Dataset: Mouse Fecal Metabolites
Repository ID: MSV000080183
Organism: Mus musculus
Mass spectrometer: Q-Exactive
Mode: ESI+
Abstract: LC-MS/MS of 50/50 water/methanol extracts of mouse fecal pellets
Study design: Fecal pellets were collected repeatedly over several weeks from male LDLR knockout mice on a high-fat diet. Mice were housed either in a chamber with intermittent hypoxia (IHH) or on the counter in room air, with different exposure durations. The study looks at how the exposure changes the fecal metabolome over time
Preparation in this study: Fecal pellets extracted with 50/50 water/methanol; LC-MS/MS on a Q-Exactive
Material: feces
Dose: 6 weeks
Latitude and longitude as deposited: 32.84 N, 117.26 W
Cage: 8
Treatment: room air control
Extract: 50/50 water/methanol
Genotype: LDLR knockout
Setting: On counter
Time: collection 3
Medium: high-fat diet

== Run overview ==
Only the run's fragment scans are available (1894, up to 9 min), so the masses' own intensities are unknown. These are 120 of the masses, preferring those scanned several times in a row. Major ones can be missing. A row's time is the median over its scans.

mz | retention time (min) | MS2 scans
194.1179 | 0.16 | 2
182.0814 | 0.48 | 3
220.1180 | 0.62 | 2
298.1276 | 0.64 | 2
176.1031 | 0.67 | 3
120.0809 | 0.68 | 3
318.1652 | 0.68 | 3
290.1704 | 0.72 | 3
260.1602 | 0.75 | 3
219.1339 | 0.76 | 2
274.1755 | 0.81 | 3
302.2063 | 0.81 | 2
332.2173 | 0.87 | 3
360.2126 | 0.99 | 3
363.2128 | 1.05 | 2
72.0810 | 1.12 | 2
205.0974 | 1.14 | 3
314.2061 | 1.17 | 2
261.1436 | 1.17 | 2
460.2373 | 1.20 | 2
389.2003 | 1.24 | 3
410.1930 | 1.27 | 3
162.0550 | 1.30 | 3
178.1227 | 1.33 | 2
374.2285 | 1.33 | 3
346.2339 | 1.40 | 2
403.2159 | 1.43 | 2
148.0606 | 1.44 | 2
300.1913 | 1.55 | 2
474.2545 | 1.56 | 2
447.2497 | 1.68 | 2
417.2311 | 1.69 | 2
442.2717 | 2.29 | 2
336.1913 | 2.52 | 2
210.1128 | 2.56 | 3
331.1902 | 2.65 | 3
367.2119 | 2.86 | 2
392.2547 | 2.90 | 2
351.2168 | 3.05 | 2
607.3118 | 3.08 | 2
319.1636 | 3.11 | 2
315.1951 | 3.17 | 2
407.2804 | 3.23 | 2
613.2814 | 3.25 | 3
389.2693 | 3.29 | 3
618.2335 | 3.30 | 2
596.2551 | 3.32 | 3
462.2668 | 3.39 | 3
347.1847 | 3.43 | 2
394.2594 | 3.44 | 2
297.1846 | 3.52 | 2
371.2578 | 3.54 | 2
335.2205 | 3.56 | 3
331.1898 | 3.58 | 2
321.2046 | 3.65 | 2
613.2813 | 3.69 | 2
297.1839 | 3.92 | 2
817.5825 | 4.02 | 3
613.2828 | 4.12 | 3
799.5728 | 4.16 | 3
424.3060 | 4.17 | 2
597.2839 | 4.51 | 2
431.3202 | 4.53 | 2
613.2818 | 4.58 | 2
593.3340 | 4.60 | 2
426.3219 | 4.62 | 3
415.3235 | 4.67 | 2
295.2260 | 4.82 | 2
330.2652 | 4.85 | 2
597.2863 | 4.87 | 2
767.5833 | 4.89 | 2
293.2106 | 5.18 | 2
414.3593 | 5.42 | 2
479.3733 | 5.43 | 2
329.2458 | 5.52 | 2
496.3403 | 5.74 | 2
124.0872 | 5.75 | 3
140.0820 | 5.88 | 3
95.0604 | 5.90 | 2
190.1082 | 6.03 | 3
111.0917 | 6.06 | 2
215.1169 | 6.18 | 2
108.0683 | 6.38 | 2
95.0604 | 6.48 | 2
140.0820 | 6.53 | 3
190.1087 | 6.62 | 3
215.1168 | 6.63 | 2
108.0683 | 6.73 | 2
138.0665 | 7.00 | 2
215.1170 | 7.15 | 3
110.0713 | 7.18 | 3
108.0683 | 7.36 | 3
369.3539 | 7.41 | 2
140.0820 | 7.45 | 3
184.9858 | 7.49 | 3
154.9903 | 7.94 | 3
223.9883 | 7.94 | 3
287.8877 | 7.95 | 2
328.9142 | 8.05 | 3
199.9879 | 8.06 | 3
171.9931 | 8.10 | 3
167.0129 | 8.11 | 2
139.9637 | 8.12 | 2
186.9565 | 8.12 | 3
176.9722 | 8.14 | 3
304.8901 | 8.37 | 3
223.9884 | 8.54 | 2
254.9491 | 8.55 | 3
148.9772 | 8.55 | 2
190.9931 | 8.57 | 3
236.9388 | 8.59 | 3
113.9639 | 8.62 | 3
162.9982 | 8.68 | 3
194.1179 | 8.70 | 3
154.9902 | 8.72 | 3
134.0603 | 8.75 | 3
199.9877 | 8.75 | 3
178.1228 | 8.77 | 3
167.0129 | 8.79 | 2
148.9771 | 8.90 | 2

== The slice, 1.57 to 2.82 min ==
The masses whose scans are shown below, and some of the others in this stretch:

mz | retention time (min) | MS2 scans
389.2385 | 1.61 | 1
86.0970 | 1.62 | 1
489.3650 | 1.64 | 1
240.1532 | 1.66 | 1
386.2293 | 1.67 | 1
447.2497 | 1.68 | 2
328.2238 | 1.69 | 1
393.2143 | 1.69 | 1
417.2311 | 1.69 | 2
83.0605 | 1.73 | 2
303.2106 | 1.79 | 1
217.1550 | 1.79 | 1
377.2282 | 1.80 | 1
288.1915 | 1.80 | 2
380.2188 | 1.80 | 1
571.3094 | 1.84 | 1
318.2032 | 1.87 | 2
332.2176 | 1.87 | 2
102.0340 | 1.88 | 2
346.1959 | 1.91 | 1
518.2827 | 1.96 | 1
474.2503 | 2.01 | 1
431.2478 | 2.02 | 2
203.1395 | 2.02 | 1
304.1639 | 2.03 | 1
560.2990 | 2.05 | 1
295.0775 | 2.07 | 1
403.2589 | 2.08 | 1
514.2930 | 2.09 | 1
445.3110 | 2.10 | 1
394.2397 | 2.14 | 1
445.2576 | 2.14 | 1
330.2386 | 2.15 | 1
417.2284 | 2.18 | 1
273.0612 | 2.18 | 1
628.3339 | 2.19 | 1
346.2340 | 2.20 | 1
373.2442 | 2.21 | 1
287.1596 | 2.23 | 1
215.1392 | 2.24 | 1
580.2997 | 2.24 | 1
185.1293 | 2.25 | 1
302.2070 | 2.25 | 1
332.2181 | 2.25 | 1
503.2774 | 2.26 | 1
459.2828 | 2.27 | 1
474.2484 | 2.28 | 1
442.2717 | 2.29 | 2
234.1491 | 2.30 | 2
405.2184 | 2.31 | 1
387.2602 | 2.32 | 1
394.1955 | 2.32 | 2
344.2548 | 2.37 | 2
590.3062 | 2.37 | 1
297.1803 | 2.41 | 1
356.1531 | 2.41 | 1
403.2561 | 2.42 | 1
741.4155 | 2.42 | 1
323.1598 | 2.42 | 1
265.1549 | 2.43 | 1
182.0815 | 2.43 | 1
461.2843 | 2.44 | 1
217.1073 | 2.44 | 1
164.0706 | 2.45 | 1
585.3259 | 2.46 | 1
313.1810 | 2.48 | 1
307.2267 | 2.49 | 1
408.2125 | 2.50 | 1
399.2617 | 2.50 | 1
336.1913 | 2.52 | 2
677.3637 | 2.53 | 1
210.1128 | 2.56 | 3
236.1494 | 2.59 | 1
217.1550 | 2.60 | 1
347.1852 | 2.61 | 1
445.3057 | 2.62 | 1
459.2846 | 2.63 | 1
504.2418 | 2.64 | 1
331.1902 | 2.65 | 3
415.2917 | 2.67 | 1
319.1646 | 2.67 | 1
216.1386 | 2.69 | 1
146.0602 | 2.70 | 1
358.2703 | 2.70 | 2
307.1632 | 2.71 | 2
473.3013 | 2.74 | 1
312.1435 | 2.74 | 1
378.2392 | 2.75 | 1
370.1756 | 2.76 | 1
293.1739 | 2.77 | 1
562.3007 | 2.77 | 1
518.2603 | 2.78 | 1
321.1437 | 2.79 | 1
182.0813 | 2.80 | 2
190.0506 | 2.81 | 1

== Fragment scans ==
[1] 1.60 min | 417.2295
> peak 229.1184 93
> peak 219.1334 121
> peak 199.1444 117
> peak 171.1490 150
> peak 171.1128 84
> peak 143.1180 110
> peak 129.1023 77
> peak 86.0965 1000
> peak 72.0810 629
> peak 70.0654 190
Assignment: Small ions: 86.0965 C5H12N+, 72.0810 C4H10N+, 70.0654 C4H8N+. Often a marker: 86.0965 (leucine or isoleucine immonium), 70.0654 (proline immonium); isomers are possible. No formula scored well. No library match.

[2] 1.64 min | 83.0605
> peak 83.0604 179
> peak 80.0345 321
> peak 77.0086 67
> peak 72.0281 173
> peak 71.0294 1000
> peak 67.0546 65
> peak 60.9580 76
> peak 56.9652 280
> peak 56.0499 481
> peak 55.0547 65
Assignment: Best ion formula, uncertain: C4H7N2+. The call may need more than this one scan. Some main peaks are unassigned, so the spectrum may be mixed.

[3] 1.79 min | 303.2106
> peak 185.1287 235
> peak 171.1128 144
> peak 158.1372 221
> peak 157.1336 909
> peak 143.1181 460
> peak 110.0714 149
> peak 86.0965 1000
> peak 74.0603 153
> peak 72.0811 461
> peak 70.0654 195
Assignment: Ion C14H28N3O4+, likely [M+H]+ of C14H27N3O4; structure open. The selected precursor is its M+1 isotope peak. Estimated probability 0.72.

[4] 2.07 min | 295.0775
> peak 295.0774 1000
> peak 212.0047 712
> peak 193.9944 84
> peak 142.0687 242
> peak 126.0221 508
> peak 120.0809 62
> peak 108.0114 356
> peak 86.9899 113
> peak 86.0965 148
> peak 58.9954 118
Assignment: Ion C10H19N2O4S2+, likely [M+H]+ of C10H18N2O4S2; structure open. Estimated probability 0.81. Class: Carboxylic acids and derivatives.
Peak assignments:
- 295.0774: precursor
- 212.0047: C5H10NO4S2+ (C5H9N lost)
- 193.9944: C5H8NO3S2+
- 142.0687: C7H12NS+
- 126.0221: C2H8NO3S+
- 120.0809: C8H10N+
- 108.0114: C2H6NO2S+
- 86.9899: C3H3OS+
- 86.0965: C5H12N+
- 58.9954: C2H3S+
Possible structures for C10H18N2O4S2 [M+H]+ (probability):
- CCC(C)C1=NC(C(=O)NCCS(=O)(=O)O)CS1 48%
- something else 52%

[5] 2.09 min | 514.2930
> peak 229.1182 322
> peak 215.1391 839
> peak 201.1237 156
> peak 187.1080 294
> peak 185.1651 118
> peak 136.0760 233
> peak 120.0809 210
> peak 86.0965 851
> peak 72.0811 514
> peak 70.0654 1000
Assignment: Small ions: 120.0809 C8H10N+, 86.0965 C5H12N+, 72.0811 C4H10N+, 70.0654 C4H8N+. Often a marker: 120.0809 (phenylalanine immonium), 86.0965 (leucine or isoleucine immonium), 70.0654 (proline immonium); isomers are possible. No formula scored well. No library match.

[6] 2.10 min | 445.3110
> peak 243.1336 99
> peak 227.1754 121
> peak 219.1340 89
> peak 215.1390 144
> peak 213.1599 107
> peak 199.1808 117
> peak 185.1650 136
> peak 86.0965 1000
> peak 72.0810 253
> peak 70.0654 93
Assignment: Small ions: 86.0965 C5H12N+, 72.0810 C4H10N+, 70.0654 C4H8N+. Often a marker: 86.0965 (leucine or isoleucine immonium); isomers are possible. No formula scored well. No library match.

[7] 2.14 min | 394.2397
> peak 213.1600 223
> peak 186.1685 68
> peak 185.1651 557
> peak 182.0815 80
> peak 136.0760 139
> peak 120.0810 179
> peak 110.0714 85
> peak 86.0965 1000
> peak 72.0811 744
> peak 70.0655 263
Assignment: Small ions: 120.0810 C8H10N+, 86.0965 C5H12N+, 72.0811 C4H10N+, 70.0655 C4H8N+. Often a marker: 120.0810 (phenylalanine immonium), 86.0965 (leucine or isoleucine immonium), 70.0655 (proline immonium); isomers are possible. No formula scored well. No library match.

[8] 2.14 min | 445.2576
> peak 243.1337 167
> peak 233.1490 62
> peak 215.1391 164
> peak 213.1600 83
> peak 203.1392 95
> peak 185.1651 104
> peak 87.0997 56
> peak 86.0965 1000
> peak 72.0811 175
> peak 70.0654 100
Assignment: Small ions: 86.0965 C5H12N+, 72.0811 C4H10N+, 70.0654 C4H8N+. Often a marker: 86.0965 (leucine or isoleucine immonium); isomers are possible. No formula scored well. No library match.

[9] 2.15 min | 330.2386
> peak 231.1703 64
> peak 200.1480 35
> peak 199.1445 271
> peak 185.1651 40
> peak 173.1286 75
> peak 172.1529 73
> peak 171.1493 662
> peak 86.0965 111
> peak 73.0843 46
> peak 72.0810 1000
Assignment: Ion C16H32N3O4+, likely [M+H]+ of C16H31N3O4; structure open. Estimated probability 0.99.
Peak assignments:
- 231.1703: C11H23N2O3+ (C5H9NO lost)
- 199.1445: C10H19N2O2+
- 185.1651: C10H21N2O+
- 173.1286: C8H17N2O2+
- 171.1493: C9H19N2O+
- 86.0965: C5H12N+
- 72.0810: C4H10N+
Possible structures for C16H31N3O4 [M+H]+ (probability):
- Val-Val-Leu, CC(C)CC(NC(=O)C(NC(=O)C(N)C(C)C)C(C)C)C(=O)O 29%
- Val-Val-Ile, CCC(C)C(NC(=O)C(NC(=O)C(N)C(C)C)C(C)C)C(=O)O 18%
- something else 53%

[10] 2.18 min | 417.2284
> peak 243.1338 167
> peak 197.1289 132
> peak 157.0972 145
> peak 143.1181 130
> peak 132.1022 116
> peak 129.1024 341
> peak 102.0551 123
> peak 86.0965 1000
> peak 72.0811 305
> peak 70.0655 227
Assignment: Small ions: 102.0551 C4H8NO2+, 86.0965 C5H12N+, 72.0811 C4H10N+, 70.0655 C4H8N+. Often a marker: 86.0965 (leucine or isoleucine immonium), 70.0655 (proline immonium); isomers are possible. No formula scored well. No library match.

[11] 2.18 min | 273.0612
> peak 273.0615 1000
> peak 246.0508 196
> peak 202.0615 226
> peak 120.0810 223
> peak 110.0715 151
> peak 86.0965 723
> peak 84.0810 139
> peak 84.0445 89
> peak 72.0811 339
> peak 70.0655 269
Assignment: Likely metal adduct ion. Estimated probability 0.66.

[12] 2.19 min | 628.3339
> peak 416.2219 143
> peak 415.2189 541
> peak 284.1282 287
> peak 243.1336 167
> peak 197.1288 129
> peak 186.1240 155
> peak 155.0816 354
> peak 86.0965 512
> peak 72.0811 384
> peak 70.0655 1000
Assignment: Ion C27H46N7O10+, likely [M+H]+ of C27H45N7O10; structure open. This scan alone may not settle the call. Estimated probability 0.79.
Peak assignments:
- 415.2189: C18H31N4O7+
- 284.1282: C17H18NO3+
- 243.1336: C11H19N2O4+
- 197.1288: C10H17N2O2+
- 186.1240: C8H16N3O2+
- 155.0816: C7H11N2O2+
- 86.0965: C5H12N+
- 72.0811: C4H10N+
- 70.0655: C4H8N+

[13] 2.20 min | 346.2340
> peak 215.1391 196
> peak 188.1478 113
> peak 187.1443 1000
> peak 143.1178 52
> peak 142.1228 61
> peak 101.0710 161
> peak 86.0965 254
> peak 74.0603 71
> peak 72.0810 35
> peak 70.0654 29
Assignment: Ion C16H32N3O5+, likely [M+H]+ of C16H31N3O5; structure open. Estimated probability 0.98. Class: Polypeptides.
Peak assignments:
- 215.1391: C10H19N2O3+
- 187.1443: C9H19N2O2+
- 143.1178: C7H15N2O+
- 142.1228: C8H16NO+
- 101.0710: C4H9N2O+
- 86.0965: C5H12N+
- 74.0603: C3H8NO+
Possible structures for C16H31N3O5 [M+H]+ (probability):
- Thr-Ile-Ile, CCC(C)C(NC(=O)C(NC(=O)C(N)C(C)O)C(C)CC)C(=O)O 13%
- Thr-Ile-Leu, CCC(C)C(NC(=O)C(N)C(C)O)C(=O)NC(CC(C)C)C(=O)O 7%
- Thr-Leu-Ile, CCC(C)C(NC(=O)C(CC(C)C)NC(=O)C(N)C(C)O)C(=O)O 5%
- something else 75%

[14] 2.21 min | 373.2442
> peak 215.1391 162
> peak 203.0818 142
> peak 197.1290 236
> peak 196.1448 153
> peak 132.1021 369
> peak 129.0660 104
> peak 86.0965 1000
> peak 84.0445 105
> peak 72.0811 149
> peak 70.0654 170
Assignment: Tentatively Gln-Leu-Ile, CCC(C)C(NC(=O)C(CC(C)C)NC(=O)C(N)CCC(N)=O)C(=O)O or a related isomer (C17H32N4O5, [M+H]+). Estimated probability 0.51.
Peak assignments:
- 215.1391: C10H19N2O3+
- 203.0818: C11H11N2O2+
- 197.1290: C10H17N2O2+
- 196.1448: C10H18N3O+
- 132.1021: C6H14NO2+
- 129.0660: C5H9N2O2+
- 86.0965: C5H12N+
- 84.0445: C4H6NO+
- 72.0811: C4H10N+
- 70.0654: C4H8N+

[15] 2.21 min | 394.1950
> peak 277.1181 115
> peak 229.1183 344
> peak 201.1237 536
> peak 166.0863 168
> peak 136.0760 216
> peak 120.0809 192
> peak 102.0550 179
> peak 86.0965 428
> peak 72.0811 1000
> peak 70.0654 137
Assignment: Tentatively Val-Glu-Phe, CC(C)C(N)C(=O)NC(CCC(=O)O)C(=O)NC(Cc1ccccc1)C(=O)O or a related isomer (C19H27N3O6, [M+H]+). Estimated probability 0.69. Class: Carboxylic acids and derivatives.
Peak assignments:
- 277.1181: C14H17N2O4+
- 229.1183: C10H17N2O4+
- 201.1237: C9H17N2O3+
- 166.0863: C9H12NO2+
- 136.0760: C8H10NO+
- 120.0809: C8H10N+
- 102.0550: C4H8NO2+
- 86.0965: C5H12N+
- 72.0811: C4H10N+
- 70.0654: C4H8N+

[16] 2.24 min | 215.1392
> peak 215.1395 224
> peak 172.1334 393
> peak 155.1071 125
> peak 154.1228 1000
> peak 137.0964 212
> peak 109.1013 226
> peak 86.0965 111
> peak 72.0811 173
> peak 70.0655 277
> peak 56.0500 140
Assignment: Ion C10H19N2O3+, likely [M+H]+ of C10H18N2O3; structure open. This scan alone may not settle the call. Estimated probability 0.82.
Peak assignments:
- 215.1395: precursor
- 172.1334: C9H18NO2+ (HNCO lost)
- 155.1071: C9H15O2+ (CH4N2O lost)
- 154.1228: C9H16NO+ (CH3NO2 lost)
- 137.0964: C9H13O+ (CH6N2O2 lost)
- 109.1013: C8H13+
- 86.0965: C5H12N+
- 72.0811: C4H10N+
- 70.0655: C4H8N+
- 56.0500: C3H6N+
Possible structures for C10H18N2O3 [M+H]+ (probability):
- Dethiobiotin, CC1NC(=O)NC1CCCCCC(=O)O 43%
- something else 57%

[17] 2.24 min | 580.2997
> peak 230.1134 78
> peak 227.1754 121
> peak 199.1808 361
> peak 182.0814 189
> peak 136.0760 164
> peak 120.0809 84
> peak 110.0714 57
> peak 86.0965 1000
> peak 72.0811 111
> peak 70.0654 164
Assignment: Small ions: 120.0809 C8H10N+, 86.0965 C5H12N+, 72.0811 C4H10N+, 70.0654 C4H8N+. Often a marker: 86.0965 (leucine or isoleucine immonium), 70.0654 (proline immonium); isomers are possible. No formula scored well. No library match.

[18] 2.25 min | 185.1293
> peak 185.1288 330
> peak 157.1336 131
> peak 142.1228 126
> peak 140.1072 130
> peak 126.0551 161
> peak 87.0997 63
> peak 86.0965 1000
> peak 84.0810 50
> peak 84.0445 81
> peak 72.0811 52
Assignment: Best ion formula, uncertain: C9H17N2O2+. Estimated probability 0.67.
Peak assignments:
- 185.1288: precursor
- 157.1336: C8H17N2O+ (CO lost)
- 142.1228: C8H16NO+ (HNCO lost)
- 140.1072: C8H14NO+ (CH3NO lost)
- 126.0551: C6H8NO2+ (C3H9N lost)
- 86.0965: C5H12N+ (C4H5NO2 lost)
- 84.0810: C5H10N+
- 84.0445: C4H6NO+
- 72.0811: C4H10N+
Possible structures (probability):
- Leu-ala, CC(C)CC(N)C(=O)NC(C)C(=O)O as [M+H-H2O]+ 7%
- 3-methyl-6-(2-methylpropyl)piperazine-2,5-dione, CC(C)CC1NC(=O)C(C)NC1=O as [M+H]+ 5%
- something else 88%

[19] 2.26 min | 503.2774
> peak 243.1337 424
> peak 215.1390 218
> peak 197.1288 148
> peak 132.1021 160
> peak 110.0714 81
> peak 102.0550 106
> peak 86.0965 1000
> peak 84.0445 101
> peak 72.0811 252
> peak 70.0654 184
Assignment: Small ions: 102.0550 C4H8NO2+, 86.0965 C5H12N+, 84.0445 C4H6NO+, 72.0811 C4H10N+, 70.0654 C4H8N+. Often a marker: 86.0965 (leucine or isoleucine immonium), 70.0654 (proline immonium); isomers are possible. No formula scored well. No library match.

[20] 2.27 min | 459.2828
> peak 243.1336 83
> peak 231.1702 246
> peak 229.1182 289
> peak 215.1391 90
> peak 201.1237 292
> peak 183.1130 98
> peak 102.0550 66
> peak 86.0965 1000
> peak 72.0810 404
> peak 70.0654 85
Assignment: Best ion formula, uncertain: C21H39N4O7+. Estimated probability 0.70.
Peak assignments:
- 243.1336: C11H19N2O4+
- 231.1702: C11H23N2O3+
- 229.1182: C10H17N2O4+
- 215.1391: C10H19N2O3+
- 201.1237: C9H17N2O3+
- 183.1130: C9H15N2O2+
- 102.0550: C4H8NO2+
- 86.0965: C5H12N+
- 72.0810: C4H10N+
- 70.0654: C4H8N+

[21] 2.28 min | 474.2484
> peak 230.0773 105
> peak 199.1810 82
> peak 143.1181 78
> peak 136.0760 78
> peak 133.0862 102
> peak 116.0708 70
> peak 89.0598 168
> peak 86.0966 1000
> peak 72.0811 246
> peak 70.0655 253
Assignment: Small ions: 116.0708 C5H10NO2+, 89.0598 C4H9O2+, 86.0966 C5H12N+, 72.0811 C4H10N+, 70.0655 C4H8N+. Often a marker: 89.0598 (polyethylene glycol unit), 70.0655 (proline immonium); isomers are possible. No formula scored well. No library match.

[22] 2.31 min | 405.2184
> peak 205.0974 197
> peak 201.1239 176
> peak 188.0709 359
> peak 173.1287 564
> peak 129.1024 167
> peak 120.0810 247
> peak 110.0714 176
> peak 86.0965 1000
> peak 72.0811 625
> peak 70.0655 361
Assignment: Small ions: 120.0810 C8H10N+, 86.0965 C5H12N+, 72.0811 C4H10N+, 70.0655 C4H8N+. Often a marker: 120.0810 (phenylalanine immonium), 86.0965 (leucine or isoleucine immonium), 70.0655 (proline immonium); isomers are possible. Ranked ion formulas (unconfirmed): C25H29N2O3+ 0.11. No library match.

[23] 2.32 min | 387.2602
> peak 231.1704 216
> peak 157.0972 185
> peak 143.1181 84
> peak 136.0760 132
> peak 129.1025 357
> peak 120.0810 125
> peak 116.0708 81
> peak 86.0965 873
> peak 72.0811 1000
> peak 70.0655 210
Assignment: Ion C18H35N4O5+, likely [M+H]+ of C18H34N4O5; structure open. Estimated probability 0.96. Class: Polypeptides.
Peak assignments:
- 231.1704: C11H23N2O3+
- 157.0972: C7H13N2O2+
- 143.1181: C7H15N2O+
- 136.0760: C8H10NO+
- 129.1025: C6H13N2O+
- 120.0810: C8H10N+
- 116.0708: C5H10NO2+
- 86.0965: C5H12N+
- 72.0811: C4H10N+
- 70.0655: C4H8N+
Possible structures for C18H34N4O5 [M+H]+ (probability):
- CCC(C)C(NC(=O)C(NC(=O)C(NC(=O)CN)C(C)C)C(C)C)C(=O)O (in silico) 8%
- CC(C)CC(NC(=O)C(NC(=O)C(NC(=O)CN)C(C)C)C(C)C)C(=O)O (in silico) 3%
- something else 89%

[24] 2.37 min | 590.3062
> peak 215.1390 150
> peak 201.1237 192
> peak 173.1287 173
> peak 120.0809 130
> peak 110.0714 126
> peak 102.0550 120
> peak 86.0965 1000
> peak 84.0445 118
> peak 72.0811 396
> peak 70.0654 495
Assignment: Ion C25H44N5O11+, likely [M+H]+ of C25H43N5O11; structure open. This scan alone may not settle the call. Estimated probability 0.84.
Peak assignments:
- 215.1390: C10H19N2O3+
- 201.1237: C9H17N2O3+
- 173.1287: C8H17N2O2+
- 120.0809: C8H10N+
- 110.0714: C5H8N3+
- 102.0550: C4H8NO2+
- 86.0965: C5H12N+
- 84.0445: C4H6NO+
- 72.0811: C4H10N+
- 70.0654: C4H8N+

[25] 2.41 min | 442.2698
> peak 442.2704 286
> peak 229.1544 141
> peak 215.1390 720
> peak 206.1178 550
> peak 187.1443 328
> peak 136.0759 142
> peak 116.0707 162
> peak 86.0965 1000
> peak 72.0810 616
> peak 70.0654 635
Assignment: Ion C25H36N3O4+, likely [M+H]+ of C25H35N3O4; structure open. Estimated probability 0.79. Class: Phenols. This scan alone may not settle the call.
Peak assignments:
- 442.2704: precursor
- 229.1544: C11H21N2O3+
- 215.1390: C10H19N2O3+
- 206.1178: C12H16NO2+
- 187.1443: C9H19N2O2+
- 136.0759: C8H10NO+
- 116.0707: C5H10NO2+
- 86.0965: C5H12N+
- 72.0810: C4H10N+
- 70.0654: C4H8N+
Possible structures for C25H35N3O4 [M+H]+ (probability):
- NCCCCN(CCCNC(=O)CCc1ccc(O)cc1)C(=O)CCc1ccc(O)cc1 (in silico) 8%
- O=C(CCc1ccc(O)cc1)NCCCCNCCCNC(=O)CCc1ccc(O)cc1 (in silico) 5%
- something else 87%

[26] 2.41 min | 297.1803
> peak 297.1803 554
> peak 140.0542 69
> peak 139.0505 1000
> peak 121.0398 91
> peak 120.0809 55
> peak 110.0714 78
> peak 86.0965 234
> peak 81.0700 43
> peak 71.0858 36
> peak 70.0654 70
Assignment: Best ion formula, uncertain: C15H25N2O4+. This ion alone may not settle the call. Estimated probability 0.84.
Peak assignments:
- 297.1803: precursor
- 139.0505: C6H7N2O2+
- 121.0398: C6H5N2O+
- 120.0809: C8H10N+
- 86.0965: C5H12N+
- 81.0700: C6H9+
- 70.0654: C4H8N+

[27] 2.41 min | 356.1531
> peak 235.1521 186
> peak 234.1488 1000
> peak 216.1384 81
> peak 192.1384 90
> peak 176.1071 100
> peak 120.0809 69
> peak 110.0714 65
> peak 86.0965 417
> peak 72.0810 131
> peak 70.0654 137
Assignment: Small ions: 120.0809 C8H10N+, 86.0965 C5H12N+, 72.0810 C4H10N+, 70.0654 C4H8N+. Often a marker: 86.0965 (leucine or isoleucine immonium); isomers are possible. Ranked ion formulas (unconfirmed): C17H26NO5S+ 0.35. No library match.

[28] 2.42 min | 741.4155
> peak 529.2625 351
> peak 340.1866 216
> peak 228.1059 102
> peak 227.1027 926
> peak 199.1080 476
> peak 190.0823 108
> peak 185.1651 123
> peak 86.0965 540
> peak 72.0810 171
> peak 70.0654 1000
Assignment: Ion C33H57N8O11+, likely [M+H]+ of C33H56N8O11; structure open. Estimated probability 0.75. Class: Polypeptides.
Peak assignments:
- 199.1080: C9H15N2O3+
- 185.1651: C10H21N2O+
- 86.0965: C5H12N+
- 72.0810: C4H10N+
- 70.0654: C4H8N+

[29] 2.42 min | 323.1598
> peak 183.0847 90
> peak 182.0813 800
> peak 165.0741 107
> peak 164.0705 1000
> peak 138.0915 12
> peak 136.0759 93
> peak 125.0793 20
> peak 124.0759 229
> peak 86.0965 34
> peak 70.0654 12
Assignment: Best ion formula, uncertain: C16H23N2O5+. Estimated probability 0.51.
Peak assignments:
- 182.0813: C9H12NO3+
- 164.0705: C9H10NO2+
- 136.0759: C8H10NO+
- 124.0759: C7H10NO+

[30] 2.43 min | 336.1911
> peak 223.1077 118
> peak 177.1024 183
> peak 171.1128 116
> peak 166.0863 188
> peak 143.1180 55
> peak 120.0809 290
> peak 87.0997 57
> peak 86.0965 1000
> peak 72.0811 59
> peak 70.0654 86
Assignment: Tentatively Ile-Gly-Phe, CCC(C)C(N)C(=O)NCC(=O)NC(Cc1ccccc1)C(=O)O or a related isomer (C17H25N3O4, [M+H]+). Estimated probability 0.60. Class: Polypeptides.
Peak assignments:
- 223.1077: C11H15N2O3+
- 177.1024: C10H13N2O+
- 171.1128: C8H15N2O2+
- 166.0863: C9H12NO2+
- 143.1180: C7H15N2O+
- 120.0809: C8H10N+
- 86.0965: C5H12N+
- 72.0811: C4H10N+
- 70.0654: C4H8N+

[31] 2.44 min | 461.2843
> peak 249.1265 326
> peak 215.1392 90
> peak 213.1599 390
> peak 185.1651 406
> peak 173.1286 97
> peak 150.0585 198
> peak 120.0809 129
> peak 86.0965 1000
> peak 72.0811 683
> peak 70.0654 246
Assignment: Small ions: 120.0809 C8H10N+, 86.0965 C5H12N+, 72.0811 C4H10N+, 70.0654 C4H8N+. Often a marker: 86.0965 (leucine or isoleucine immonium), 70.0654 (proline immonium); isomers are possible. Ranked ion formulas (unconfirmed): C26H41N2O3S+ 0.11; C22H41N2O8+ 0.10. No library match.

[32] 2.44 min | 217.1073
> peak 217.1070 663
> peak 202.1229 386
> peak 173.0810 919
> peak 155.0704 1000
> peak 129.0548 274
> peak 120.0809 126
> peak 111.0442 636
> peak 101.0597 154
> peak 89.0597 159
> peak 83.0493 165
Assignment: Ranked ion formulas (unconfirmed): C10H17O5+ 0.81. Top candidate: [M+H]+ of C10H16O5. Assuming C10H17O5+: assigned ions: 173.0810 C8H13O4+, 155.0704 C8H11O3+, 129.0548 C6H9O3+, 111.0442 C6H7O2+, 101.0597 C5H9O2+, 89.0597 C4H9O2+, 83.0493 C5H7O+. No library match.

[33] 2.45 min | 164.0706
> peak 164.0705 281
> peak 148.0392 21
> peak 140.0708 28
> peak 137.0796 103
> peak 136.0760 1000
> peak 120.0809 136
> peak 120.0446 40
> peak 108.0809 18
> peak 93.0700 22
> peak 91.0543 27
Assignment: Tentatively Tyrosine, NC(Cc1ccc(O)cc1)C(=O)O or a related isomer (C9H11NO3, [M+H-H2O]+). This scan alone may not settle the call. Estimated probability 0.54.
Peak assignments:
- 164.0705: precursor
- 136.0760: C8H10NO+ (CO lost)
- 120.0809: C8H10N+ (CO2 lost)

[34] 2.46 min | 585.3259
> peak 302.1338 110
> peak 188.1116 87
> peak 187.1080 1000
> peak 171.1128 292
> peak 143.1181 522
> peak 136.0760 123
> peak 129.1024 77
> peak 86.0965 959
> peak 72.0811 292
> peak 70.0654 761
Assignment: Ion C26H45N6O9+, likely [M+H]+ of C26H44N6O9; structure open. This scan alone may not settle the call. Estimated probability 0.78.
Peak assignments:
- 302.1338: C12H20N3O6+
- 187.1080: C8H15N2O3+
- 171.1128: C8H15N2O2+
- 143.1181: C7H15N2O+
- 136.0760: C8H10NO+
- 129.1024: C6H13N2O+
- 86.0965: C5H12N+
- 72.0811: C4H10N+
- 70.0654: C4H8N+
Possible structures for C26H44N6O9 [M+H]+ (probability):
- CC(C)CC(NC(=O)C1CCCN1C(=O)C(N)CCC(N)=O)C(=O)NC(CCC(=O)O)C(=O)NC(C(=O)O)C(C)C (in silico) 10%
- something else 90%

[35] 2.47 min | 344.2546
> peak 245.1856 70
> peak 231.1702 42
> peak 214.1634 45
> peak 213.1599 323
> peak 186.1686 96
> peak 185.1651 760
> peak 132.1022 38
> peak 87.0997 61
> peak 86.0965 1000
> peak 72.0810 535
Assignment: Ion C17H34N3O4+, likely [M+H]+ of C17H33N3O4; structure open. Estimated probability 0.99. Class: Polypeptides.
Peak assignments:
- 245.1856: C12H25N2O3+ (C5H9NO lost)
- 231.1702: C11H23N2O3+
- 213.1599: C11H21N2O2+
- 185.1651: C10H21N2O+
- 86.0965: C5H12N+
- 72.0810: C4H10N+
Possible structures for C17H33N3O4 [M+H]+ (probability):
- Val-Ile-Ile, CCC(C)C(NC(=O)C(NC(=O)C(N)C(C)C)C(C)CC)C(=O)O 6%
- Val-Ile-Leu, CCC(C)C(NC(=O)C(N)C(C)C)C(=O)NC(CC(C)C)C(=O)O 4%
- Val-Leu-Ile, CCC(C)C(NC(=O)C(CC(C)C)NC(=O)C(N)C(C)C)C(=O)O 3%
- something else 87%

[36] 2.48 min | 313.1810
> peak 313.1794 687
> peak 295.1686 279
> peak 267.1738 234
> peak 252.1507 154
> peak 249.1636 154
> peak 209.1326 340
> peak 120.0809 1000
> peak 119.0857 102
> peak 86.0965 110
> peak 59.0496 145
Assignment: Small ions: 120.0809 C8H10N+, 119.0857 C9H11+, 86.0965 C5H12N+, 59.0496 C3H7O+. Often a marker: 120.0809 (phenylalanine immonium); isomers are possible. No formula scored well. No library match.

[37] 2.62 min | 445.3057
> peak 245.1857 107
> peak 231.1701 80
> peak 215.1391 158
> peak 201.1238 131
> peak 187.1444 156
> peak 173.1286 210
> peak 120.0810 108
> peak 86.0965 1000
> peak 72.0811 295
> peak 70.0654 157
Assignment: Ion C21H41N4O6+, likely [M+H]+ of C21H40N4O6; structure open. Estimated probability 0.96.
Peak assignments:
- 245.1857: C12H25N2O3+
- 231.1701: C11H23N2O3+
- 215.1391: C10H19N2O3+
- 201.1238: C9H17N2O3+
- 187.1444: C9H19N2O2+
- 173.1286: C8H17N2O2+
- 120.0810: C8H10N+
- 86.0965: C5H12N+
- 72.0811: C4H10N+
- 70.0654: C4H8N+

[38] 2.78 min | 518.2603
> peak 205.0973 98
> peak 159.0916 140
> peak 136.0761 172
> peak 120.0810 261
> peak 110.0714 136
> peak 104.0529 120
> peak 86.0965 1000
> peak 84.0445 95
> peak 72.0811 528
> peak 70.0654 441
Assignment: Ion C25H36N5O7+, likely [M+H]+ of C25H35N5O7; structure open. This scan alone may not settle the call. Estimated probability 0.82.
Peak assignments:
- 205.0973: C11H13N2O2+
- 159.0916: C10H11N2+
- 136.0761: C8H10NO+
- 120.0810: C8H10N+
- 110.0714: C5H8N3+
- 86.0965: C5H12N+
- 84.0445: C4H6NO+
- 72.0811: C4H10N+
- 70.0654: C4H8N+

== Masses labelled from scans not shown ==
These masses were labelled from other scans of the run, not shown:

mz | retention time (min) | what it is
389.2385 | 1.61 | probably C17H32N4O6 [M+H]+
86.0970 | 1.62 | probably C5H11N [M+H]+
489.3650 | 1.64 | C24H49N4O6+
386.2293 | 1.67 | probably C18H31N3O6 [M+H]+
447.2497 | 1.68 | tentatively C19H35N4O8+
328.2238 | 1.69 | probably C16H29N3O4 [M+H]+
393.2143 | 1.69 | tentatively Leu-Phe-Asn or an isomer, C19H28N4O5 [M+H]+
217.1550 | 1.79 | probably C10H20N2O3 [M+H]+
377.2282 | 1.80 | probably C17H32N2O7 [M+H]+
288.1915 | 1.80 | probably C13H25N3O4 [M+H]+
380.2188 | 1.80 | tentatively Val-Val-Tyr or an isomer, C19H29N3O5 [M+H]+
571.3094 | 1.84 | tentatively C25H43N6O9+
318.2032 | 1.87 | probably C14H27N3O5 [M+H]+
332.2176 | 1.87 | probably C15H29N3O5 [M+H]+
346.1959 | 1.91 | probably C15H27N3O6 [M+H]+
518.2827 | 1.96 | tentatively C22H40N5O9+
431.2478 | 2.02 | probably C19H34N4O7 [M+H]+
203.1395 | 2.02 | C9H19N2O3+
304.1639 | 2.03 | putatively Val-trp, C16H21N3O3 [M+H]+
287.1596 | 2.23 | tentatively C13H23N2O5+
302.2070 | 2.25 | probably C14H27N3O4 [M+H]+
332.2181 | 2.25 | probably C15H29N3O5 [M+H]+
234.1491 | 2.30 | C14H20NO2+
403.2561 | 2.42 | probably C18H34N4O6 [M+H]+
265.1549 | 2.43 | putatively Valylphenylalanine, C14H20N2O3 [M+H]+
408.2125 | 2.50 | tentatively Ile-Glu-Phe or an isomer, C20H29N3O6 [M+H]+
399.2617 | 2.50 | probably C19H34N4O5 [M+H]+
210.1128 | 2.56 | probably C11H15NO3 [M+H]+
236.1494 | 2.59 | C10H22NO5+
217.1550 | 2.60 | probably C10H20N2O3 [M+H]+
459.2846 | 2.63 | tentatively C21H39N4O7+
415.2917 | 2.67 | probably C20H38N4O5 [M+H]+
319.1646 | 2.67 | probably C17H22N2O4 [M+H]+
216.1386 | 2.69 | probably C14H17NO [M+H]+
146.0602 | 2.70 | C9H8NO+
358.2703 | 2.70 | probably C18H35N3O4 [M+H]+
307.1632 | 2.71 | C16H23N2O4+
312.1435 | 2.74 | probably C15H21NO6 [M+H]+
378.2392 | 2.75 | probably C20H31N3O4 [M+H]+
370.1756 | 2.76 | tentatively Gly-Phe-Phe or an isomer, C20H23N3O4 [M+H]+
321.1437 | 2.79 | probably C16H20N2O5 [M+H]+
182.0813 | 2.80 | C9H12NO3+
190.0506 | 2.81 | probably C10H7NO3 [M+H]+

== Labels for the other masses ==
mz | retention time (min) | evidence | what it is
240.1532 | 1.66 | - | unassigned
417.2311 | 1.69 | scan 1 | unassigned
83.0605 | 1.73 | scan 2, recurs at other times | tentatively C4H7N2+ (the spectrum may be mixed) (perhaps background, or a peak's tail)
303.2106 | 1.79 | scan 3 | perhaps an isotope peak of C14H28N3O4+
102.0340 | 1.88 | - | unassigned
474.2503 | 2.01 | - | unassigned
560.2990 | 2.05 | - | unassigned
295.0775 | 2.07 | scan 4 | probably C10H18N2O4S2 [M+H]+
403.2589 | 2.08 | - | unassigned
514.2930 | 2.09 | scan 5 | unassigned
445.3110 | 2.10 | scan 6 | unassigned
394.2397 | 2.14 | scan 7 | unassigned
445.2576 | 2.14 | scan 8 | unassigned
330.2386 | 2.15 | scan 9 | probably C16H31N3O4 [M+H]+
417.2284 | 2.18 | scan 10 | unassigned
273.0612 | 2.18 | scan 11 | probably a metal adduct ion
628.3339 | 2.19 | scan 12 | probably C27H45N7O10 [M+H]+
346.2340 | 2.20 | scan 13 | probably C16H31N3O5 [M+H]+
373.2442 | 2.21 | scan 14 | tentatively Gln-Leu-Ile or an isomer, C17H32N4O5 [M+H]+
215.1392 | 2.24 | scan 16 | probably C10H18N2O3 [M+H]+
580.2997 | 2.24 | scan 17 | unassigned
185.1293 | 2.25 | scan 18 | tentatively C9H17N2O2+
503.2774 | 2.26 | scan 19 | unassigned
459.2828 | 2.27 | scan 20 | tentatively C21H39N4O7+
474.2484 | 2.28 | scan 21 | unassigned
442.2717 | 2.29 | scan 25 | probably C25H35N3O4 [M+H]+
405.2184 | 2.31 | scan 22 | unassigned
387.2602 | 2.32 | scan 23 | probably C18H34N4O5 [M+H]+
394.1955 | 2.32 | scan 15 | tentatively Val-Glu-Phe or an isomer, C19H27N3O6 [M+H]+
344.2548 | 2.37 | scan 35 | probably C17H33N3O4 [M+H]+
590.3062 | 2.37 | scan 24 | probably C25H43N5O11 [M+H]+
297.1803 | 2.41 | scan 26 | tentatively C15H25N2O4+
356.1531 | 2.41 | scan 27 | unassigned
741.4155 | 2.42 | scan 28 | probably C33H56N8O11 [M+H]+
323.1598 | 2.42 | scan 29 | tentatively C16H23N2O5+
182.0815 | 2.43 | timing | probably [M+H]+ of the molecule that gives 164.0706 (tentatively Tyrosine or an isomer)
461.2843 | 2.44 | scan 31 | unassigned
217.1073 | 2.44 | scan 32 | unassigned
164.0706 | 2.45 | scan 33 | tentatively Tyrosine or an isomer, C9H11NO3 [M+H-H2O]+
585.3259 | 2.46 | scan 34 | probably C26H44N6O9 [M+H]+
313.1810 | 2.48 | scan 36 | unassigned
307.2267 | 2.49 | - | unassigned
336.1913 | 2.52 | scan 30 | tentatively Ile-Gly-Phe or an isomer, C17H25N3O4 [M+H]+
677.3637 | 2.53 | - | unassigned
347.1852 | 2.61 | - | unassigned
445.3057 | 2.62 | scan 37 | probably C21H40N4O6 [M+H]+
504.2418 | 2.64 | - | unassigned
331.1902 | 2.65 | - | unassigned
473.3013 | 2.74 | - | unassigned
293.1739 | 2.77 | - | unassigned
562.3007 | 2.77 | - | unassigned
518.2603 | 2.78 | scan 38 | probably C25H35N5O7 [M+H]+

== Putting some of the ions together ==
- At 2.45 min, 2 masses probably come from one molecule, tentatively Tyrosine or an isomer (C9H11NO3): 164.0706 [M+H-H2O]+ and 182.0815 [M+H]+.